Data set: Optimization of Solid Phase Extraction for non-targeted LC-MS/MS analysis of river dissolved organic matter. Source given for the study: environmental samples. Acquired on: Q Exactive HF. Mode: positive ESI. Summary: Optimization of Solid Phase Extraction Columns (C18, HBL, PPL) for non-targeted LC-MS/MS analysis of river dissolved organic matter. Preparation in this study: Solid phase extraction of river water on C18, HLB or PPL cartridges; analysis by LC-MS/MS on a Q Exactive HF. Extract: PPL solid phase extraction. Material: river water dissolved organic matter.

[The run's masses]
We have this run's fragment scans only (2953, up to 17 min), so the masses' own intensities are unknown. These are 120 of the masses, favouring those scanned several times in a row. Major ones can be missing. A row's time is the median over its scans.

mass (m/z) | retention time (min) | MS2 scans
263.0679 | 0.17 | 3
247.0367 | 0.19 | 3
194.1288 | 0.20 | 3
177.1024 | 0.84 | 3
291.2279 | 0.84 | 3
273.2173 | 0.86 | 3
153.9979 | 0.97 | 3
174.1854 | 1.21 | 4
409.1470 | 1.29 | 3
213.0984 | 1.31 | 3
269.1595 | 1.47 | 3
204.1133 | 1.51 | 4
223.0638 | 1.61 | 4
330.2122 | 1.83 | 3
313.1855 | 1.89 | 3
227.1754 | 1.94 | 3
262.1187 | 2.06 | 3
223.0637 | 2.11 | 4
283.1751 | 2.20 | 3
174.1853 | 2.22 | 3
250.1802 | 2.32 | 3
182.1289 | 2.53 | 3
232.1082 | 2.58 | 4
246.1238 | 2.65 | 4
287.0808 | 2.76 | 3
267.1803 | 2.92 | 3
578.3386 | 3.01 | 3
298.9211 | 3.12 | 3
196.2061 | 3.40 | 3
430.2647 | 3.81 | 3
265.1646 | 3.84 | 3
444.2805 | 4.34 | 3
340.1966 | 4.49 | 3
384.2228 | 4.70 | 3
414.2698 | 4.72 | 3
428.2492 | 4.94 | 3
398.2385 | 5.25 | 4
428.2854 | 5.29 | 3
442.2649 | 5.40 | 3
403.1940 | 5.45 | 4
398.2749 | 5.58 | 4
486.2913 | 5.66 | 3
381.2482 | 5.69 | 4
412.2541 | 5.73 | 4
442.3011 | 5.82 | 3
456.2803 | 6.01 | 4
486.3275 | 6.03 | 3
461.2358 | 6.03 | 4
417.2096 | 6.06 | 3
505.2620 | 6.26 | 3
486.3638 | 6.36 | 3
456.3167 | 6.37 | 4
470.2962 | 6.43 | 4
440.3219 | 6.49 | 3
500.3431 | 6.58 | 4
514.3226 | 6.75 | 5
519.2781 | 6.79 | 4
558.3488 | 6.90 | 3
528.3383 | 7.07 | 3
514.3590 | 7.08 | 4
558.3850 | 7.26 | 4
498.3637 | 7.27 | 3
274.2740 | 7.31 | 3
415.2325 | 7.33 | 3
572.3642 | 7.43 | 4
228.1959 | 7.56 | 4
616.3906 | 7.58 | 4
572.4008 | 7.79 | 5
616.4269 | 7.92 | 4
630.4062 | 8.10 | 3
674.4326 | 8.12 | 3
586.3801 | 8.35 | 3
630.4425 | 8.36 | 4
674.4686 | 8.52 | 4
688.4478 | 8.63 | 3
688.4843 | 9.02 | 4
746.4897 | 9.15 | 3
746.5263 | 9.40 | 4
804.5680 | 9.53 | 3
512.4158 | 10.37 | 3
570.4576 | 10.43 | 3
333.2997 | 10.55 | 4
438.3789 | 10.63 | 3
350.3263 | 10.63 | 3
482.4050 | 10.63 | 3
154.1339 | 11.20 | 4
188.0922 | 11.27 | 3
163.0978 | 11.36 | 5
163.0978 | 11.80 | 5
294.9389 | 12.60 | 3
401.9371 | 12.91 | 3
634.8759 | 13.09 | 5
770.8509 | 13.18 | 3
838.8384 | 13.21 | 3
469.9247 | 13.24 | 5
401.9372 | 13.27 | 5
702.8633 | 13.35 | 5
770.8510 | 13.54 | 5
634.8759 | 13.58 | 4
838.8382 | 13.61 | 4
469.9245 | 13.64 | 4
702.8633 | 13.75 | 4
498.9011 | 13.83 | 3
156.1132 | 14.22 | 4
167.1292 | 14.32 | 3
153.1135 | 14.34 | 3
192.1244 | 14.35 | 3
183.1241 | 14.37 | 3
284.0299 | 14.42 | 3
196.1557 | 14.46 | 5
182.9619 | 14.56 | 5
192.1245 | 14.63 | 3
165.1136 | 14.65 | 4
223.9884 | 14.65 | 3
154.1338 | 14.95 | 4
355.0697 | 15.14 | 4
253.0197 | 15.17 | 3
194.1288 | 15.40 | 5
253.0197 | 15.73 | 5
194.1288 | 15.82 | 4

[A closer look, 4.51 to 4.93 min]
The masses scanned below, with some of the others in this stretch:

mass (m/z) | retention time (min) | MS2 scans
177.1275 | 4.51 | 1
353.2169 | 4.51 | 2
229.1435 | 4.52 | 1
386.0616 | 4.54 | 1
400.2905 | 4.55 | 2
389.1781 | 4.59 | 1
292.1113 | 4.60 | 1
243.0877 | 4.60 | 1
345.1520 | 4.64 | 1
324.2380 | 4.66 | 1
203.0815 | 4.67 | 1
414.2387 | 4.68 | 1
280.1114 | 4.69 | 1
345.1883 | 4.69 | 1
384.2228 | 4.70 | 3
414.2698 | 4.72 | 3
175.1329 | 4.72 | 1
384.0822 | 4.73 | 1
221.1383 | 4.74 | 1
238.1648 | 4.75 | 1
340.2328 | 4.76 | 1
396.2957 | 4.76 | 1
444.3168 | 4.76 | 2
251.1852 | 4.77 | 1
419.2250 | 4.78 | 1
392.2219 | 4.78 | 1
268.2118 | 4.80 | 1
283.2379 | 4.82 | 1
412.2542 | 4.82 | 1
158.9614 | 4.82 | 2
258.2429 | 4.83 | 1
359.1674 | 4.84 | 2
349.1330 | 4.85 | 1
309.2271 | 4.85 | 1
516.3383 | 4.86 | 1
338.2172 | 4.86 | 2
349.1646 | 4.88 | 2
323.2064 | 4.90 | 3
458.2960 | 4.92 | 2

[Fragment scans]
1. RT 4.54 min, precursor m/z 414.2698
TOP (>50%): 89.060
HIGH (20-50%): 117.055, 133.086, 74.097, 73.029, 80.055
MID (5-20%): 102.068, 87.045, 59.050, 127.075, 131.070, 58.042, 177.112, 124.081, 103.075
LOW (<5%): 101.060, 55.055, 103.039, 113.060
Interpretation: Composition C18H40NO9+; not identified further.
Peak assignments:
59.050 C3H7O+
73.029 C3H5O2+
87.045 C4H7O2+
89.060 C4H9O2+
103.075 C5H11O2+
117.055 C5H9O3+
127.075 C7H11O2+
131.070 C6H11O3+
133.086 C6H13O3+
177.112 C8H17O4+

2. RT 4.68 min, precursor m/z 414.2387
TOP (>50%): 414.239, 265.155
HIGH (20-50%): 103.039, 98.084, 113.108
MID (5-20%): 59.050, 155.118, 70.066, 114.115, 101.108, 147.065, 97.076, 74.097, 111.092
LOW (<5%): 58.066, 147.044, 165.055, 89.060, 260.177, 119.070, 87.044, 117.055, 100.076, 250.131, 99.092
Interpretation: C23H32N3O4+; most likely C23H31N3O4 as [M+H]+. No structure assigned.
Peak assignments:
58.066 C3H8N+
59.050 C3H7O+
70.066 C4H8N+
74.097 C4H12N+
87.044 C4H7O2+
97.076 C5H9N2+
101.108 C5H13N2+
103.039 C4H7O3+
111.092 C6H11N2+
113.108 C6H13N2+
117.055 C5H9O3+
119.070 C5H11O3+
147.044 C9H7O2+
147.065 C6H11O4+
155.118 C8H15N2O+
165.055 C9H9O3+
260.177 C15H22N3O+
265.155 C14H21N2O3+
414.239 C23H32N3O4+ precursor

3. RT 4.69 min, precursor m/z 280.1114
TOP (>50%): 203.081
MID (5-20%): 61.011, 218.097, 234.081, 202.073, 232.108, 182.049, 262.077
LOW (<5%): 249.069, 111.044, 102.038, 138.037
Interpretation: Formula candidates: C13H18N3O2S+ 0.64. Top candidate: [M+H]+ of C13H17N3O2S. If C13H18N3O2S+: fragment formulas: 249.069 C12H13N2O2S+, 232.108 C12H14N3O2+, 203.081 C11H11N2O2+, 111.044 C6H7O2+, 61.011 C2H5S+.

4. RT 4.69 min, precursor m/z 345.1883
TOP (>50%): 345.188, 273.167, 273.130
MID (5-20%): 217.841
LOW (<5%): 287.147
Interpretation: C15H30NaO7+; most likely C15H30O7 as [M+Na]+. No structure assigned.
Peak assignments:
273.130 C11H22NaO6+ loss of C4H8O
273.167 C12H26NaO5+ loss of C3H4O2
345.188 C15H30NaO7+ precursor
Possible structures for C15H30O7 [M+Na]+ (probability):
CC(O)COC(C)COC(C)COC(C)COC(C)C(=O)O (in silico) (0.16)
CC(O)COC(C)COC(C)COC(C)COCCC(=O)O (0.05)
something else (0.79)

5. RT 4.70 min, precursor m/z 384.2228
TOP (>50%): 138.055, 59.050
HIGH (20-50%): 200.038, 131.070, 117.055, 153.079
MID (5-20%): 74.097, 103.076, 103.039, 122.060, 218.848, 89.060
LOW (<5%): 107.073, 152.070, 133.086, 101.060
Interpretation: Composition C16H34NO9+; not identified further. This scan alone may not settle the call.
Peak assignments:
59.050 C3H7O+
89.060 C4H9O2+
103.039 C4H7O3+
103.076 C5H11O2+
117.055 C5H9O3+
131.070 C6H11O3+
153.079 C8H11NO2+•

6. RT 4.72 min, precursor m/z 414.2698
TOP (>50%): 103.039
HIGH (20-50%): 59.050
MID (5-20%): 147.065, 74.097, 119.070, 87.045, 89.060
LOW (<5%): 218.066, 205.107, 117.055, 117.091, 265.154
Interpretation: [M+NH4]+ of C18H36O9; best candidate, uncertain: CC(C)(C)OC(=O)COCCOCCOCCOCCOCCOCCO.
Peak assignments:
59.050 C3H7O+
87.045 C4H7O2+
89.060 C4H9O2+
103.039 C4H7O3+
117.055 C5H9O3+
119.070 C5H11O3+
147.065 C6H11O4+
205.107 C9H17O5+
218.066 C8H12NO6+
Possible structures for C18H36O9 [M+NH4]+ (probability):
CC(C)(C)OC(=O)COCCOCCOCCOCCOCCOCCO (0.52)
CCCCOC(=O)COCCOCCOCCOCCOCCOCCO (0.06)
something else (0.42)

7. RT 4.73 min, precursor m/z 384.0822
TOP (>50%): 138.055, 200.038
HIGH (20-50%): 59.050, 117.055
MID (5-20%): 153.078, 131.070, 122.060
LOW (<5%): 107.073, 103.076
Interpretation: [M+H]+ of C16H15F2N3O4S; best candidate, uncertain: Pantoprazole, COc1ccnc(CS(=O)c2nc3cc(OC(F)F)ccc3[nH]2)c1OC.
Peak assignments:
59.050 C3H7O+
117.055 C5H9O3+
122.060 C7H8NO+
131.070 C6H11O3+
138.055 C7H8NO2+
153.078 C8H11NO2+•
200.038 C8H10NO3S+
Possible structures for C16H15F2N3O4S [M+H]+ (probability):
Pantoprazole, COc1ccnc(CS(=O)c2nc3cc(OC(F)F)ccc3[nH]2)c1OC (0.52)
COc1ccnc(CS(=O)c2nc3c(F)c(OC)ccc3n2F)c1OC (0.05)
COc1ccnc(CS(=O)c2nc3ccc(C(O)(F)F)cc3[nH]2)c1OC (0.03)
something else (0.40)

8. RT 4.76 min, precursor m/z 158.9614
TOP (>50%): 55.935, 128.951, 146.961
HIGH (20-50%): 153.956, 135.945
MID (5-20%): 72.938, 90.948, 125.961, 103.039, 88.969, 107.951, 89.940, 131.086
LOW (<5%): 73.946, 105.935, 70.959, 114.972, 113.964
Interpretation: Likely salt cluster ion.

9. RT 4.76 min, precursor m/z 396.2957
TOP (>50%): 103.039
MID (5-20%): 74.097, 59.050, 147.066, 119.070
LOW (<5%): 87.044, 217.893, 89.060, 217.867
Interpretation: Ion formula probably C19H42NO7+. This spectrum alone may not be enough to confirm it.
Peak assignments:
59.050 C3H7O+
103.039 C4H7O3+
119.070 C5H11O3+
147.066 C6H11O4+

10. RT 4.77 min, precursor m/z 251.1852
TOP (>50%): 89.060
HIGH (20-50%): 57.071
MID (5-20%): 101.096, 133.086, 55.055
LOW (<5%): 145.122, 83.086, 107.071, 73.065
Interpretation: [M+H]+ of Tetraethyleneglycol monobutyl ether (C12H26O5); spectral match. CCCCOCCOCCOCCOCCO No standard was run, so an isomer is possible.
Peak assignments:
55.055 C4H7+
57.071 C4H9+ (piece *CCCC)
73.065 C4H9O+ (piece *OCCCC)
83.086 C6H11+
89.060 C4H9O2+ (piece *CCOCCO)
101.096 C6H13O+ (piece *CCOCCCC)
107.071 C4H11O3+ (piece *OCCOCCO)
133.086 C6H13O3+ (piece *CCOCCOCCO)
145.122 C8H17O2+ (piece *CCOCCOCCCC)

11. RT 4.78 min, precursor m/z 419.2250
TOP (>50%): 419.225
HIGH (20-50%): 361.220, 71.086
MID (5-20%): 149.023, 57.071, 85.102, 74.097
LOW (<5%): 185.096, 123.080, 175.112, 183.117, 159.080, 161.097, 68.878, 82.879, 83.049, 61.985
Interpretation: Comes out with scan 6, and the two masses fit one molecule, C18H36O9, as [M+NH4]+ there and [M+Na]+ here. [M+Na]+ of C18H36O9; best candidate, uncertain: CC(C)(C)OC(=O)COCCOCCOCCOCCOCCOCCO. Another ion of the same compound would help confirm this.
Peak assignments:
57.071 C4H9+
71.086 C5H11+
83.049 C5H7O+
85.102 C6H13+
123.080 C8H11O+
149.023 C8H5O3+
159.080 C11H11O+
161.097 C11H13O+
175.112 C12H15O+
183.117 C14H15+
185.096 C13H13O+
361.220 C16H34NaO7+ loss of C2H2O2
419.225 C18H36NaO9+ precursor

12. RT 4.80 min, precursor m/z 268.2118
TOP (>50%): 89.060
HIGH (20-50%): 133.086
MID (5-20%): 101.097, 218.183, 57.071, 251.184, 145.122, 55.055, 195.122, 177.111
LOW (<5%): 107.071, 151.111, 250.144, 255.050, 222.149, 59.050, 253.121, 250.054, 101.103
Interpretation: Elutes with scan 10, and the two masses fit one molecule, C12H26O5, as [M+H]+ there and [M+NH4]+ here. Likely Tetraethyleneglycol monobutyl ether, CCCCOCCOCCOCCOCCO (C12H26O5, [M+NH4]+).
Peak assignments:
55.055 C4H7+
57.071 C4H9+ (piece *CCCC)
89.060 C4H9O2+ (piece *CCOCCO)
101.097 C6H13O+ (piece *CCOCCCC)
107.071 C4H11O3+ (piece *OCCOCCO)
133.086 C6H13O3+ (piece *CCOCCOCCO)
145.122 C8H17O2+ (piece *CCOCCOCCCC)
151.111 C10H15O+
Possible structures for C12H26O5 [M+NH4]+ (probability):
Tetraethyleneglycol monobutyl ether, CCCCOCCOCCOCCOCCO (0.87)
something else (0.13)

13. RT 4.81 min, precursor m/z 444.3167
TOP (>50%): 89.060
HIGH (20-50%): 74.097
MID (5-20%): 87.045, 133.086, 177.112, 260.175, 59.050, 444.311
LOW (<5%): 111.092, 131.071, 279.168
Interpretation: Ion formula probably C20H46NO9+.
Peak assignments:
59.050 C3H7O+
87.045 C4H7O2+
89.060 C4H9O2+
131.071 C6H11O3+
133.086 C6H13O3+
177.112 C8H17O4+

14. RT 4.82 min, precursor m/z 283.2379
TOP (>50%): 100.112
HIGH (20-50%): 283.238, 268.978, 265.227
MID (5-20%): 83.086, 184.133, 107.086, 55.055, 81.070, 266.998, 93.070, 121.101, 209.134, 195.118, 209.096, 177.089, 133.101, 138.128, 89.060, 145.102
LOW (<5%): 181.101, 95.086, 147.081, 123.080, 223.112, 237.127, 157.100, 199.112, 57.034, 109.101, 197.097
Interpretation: Neutral losses: H2O to 265.227. By mass alone: 138.128 C9H16N+, 133.101 C10H13+, 121.101 C9H13+, 107.086 C8H11+, 100.112 C6H14N+, 93.070 C7H9+, 89.060 C4H9O2+, 83.086 C6H11+, 81.070 C6H9+.

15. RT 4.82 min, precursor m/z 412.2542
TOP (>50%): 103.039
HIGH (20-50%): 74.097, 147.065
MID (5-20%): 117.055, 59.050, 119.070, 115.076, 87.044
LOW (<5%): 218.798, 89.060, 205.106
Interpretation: Ion formula probably C18H38NO9+. Likely class: Carboxylic acids and derivatives.
Peak assignments:
59.050 C3H7O+
87.044 C4H7O2+
89.060 C4H9O2+
103.039 C4H7O3+
115.076 C6H11O2+
117.055 C5H9O3+
119.070 C5H11O3+
147.065 C6H11O4+

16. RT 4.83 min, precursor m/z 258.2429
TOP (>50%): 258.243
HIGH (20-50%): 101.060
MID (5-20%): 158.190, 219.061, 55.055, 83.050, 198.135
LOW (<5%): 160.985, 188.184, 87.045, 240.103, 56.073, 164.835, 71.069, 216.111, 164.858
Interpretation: By mass alone: 158.190 C10H24N+, 101.060 C5H9O2+.

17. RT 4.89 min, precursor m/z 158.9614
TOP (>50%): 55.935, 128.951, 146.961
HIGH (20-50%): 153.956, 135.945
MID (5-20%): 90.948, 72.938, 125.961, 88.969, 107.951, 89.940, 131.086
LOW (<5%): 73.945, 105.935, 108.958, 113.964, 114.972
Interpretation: Likely salt cluster ion.

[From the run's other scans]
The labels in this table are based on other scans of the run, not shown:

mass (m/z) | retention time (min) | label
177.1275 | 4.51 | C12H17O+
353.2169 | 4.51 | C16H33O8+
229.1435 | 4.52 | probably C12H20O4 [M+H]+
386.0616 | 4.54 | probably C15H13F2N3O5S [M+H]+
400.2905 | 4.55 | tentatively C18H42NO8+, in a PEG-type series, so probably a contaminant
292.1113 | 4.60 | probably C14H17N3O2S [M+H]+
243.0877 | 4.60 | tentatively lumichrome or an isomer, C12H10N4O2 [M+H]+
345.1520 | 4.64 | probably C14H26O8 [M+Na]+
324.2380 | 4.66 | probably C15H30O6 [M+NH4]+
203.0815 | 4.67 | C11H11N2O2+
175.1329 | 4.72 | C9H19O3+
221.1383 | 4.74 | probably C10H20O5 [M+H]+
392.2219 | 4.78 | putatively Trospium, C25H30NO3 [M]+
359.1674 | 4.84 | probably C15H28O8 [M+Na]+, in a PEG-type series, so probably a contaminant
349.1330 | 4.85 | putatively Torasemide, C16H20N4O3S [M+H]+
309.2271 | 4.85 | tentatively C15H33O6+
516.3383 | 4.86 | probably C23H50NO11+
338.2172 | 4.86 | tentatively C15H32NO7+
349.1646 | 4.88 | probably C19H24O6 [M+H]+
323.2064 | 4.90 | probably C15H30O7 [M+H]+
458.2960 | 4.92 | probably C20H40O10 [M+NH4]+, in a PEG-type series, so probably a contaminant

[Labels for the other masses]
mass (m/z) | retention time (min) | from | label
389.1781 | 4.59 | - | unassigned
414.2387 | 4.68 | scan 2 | probably C23H31N3O4 [M+H]+
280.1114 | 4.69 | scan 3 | unassigned
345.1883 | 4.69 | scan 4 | probably C15H30O7 [M+Na]+
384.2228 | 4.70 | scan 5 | probably C16H34NO9+
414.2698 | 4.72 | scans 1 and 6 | tentatively CC(C)(C)OC(=O)COCCOCCOCCOCCOCCOCCO, C18H36O9 [M+NH4]+, usually a lab contaminant
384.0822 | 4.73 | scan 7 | tentatively Pantoprazole, C16H15F2N3O4S [M+H]+
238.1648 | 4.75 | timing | probably [M+NH4]+ of the molecule that gives 221.1383 (C10H20O5)
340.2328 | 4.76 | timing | probably [M+NH4]+ of the molecule that gives 345.1883 (C15H30O7)
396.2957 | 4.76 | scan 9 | tentatively C19H42NO7+
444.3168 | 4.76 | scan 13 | tentatively C20H46NO9+, in a PEG-type series, so probably a contaminant
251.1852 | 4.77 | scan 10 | putatively Tetraethyleneglycol monobutyl ether, C12H26O5 [M+H]+, usually a lab contaminant
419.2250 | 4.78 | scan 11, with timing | probably [M+Na]+ of the molecule that gives 414.2698 (tentatively CC(C)(C)OC(=O)COCCOCCOCCOCCOCCOCCO), usually a lab contaminant
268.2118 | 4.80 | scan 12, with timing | probably [M+NH4]+ of the molecule that gives 251.1852 (putatively Tetraethyleneglycol monobutyl ether), usually a lab contaminant
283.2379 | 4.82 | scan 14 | unassigned
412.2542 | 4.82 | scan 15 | tentatively C18H38NO9+
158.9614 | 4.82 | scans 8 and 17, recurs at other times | probably a salt cluster ion (perhaps background, or a peak's tail)
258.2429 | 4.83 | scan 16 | unassigned

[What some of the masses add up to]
- At 4.69 min, 2 masses probably come from one molecule, C15H30O7: 345.1883 [M+Na]+ and 340.2328 [M+NH4]+.
- At 4.72 min, 2 masses probably come from one molecule, tentatively CC(C)(C)OC(=O)COCCOCCOCCOCCOCCOCCO (C18H36O9), usually a lab contaminant: 414.2698 [M+NH4]+ and 419.2250 [M+Na]+.
- At 4.74 min, 2 masses probably come from one molecule, C10H20O5: 221.1383 [M+H]+ and 238.1648 [M+NH4]+.
- At 4.77 min, 2 masses probably come from one molecule, putatively Tetraethyleneglycol monobutyl ether (C12H26O5), usually a lab contaminant: 251.1852 [M+H]+ and 268.2118 [M+NH4]+.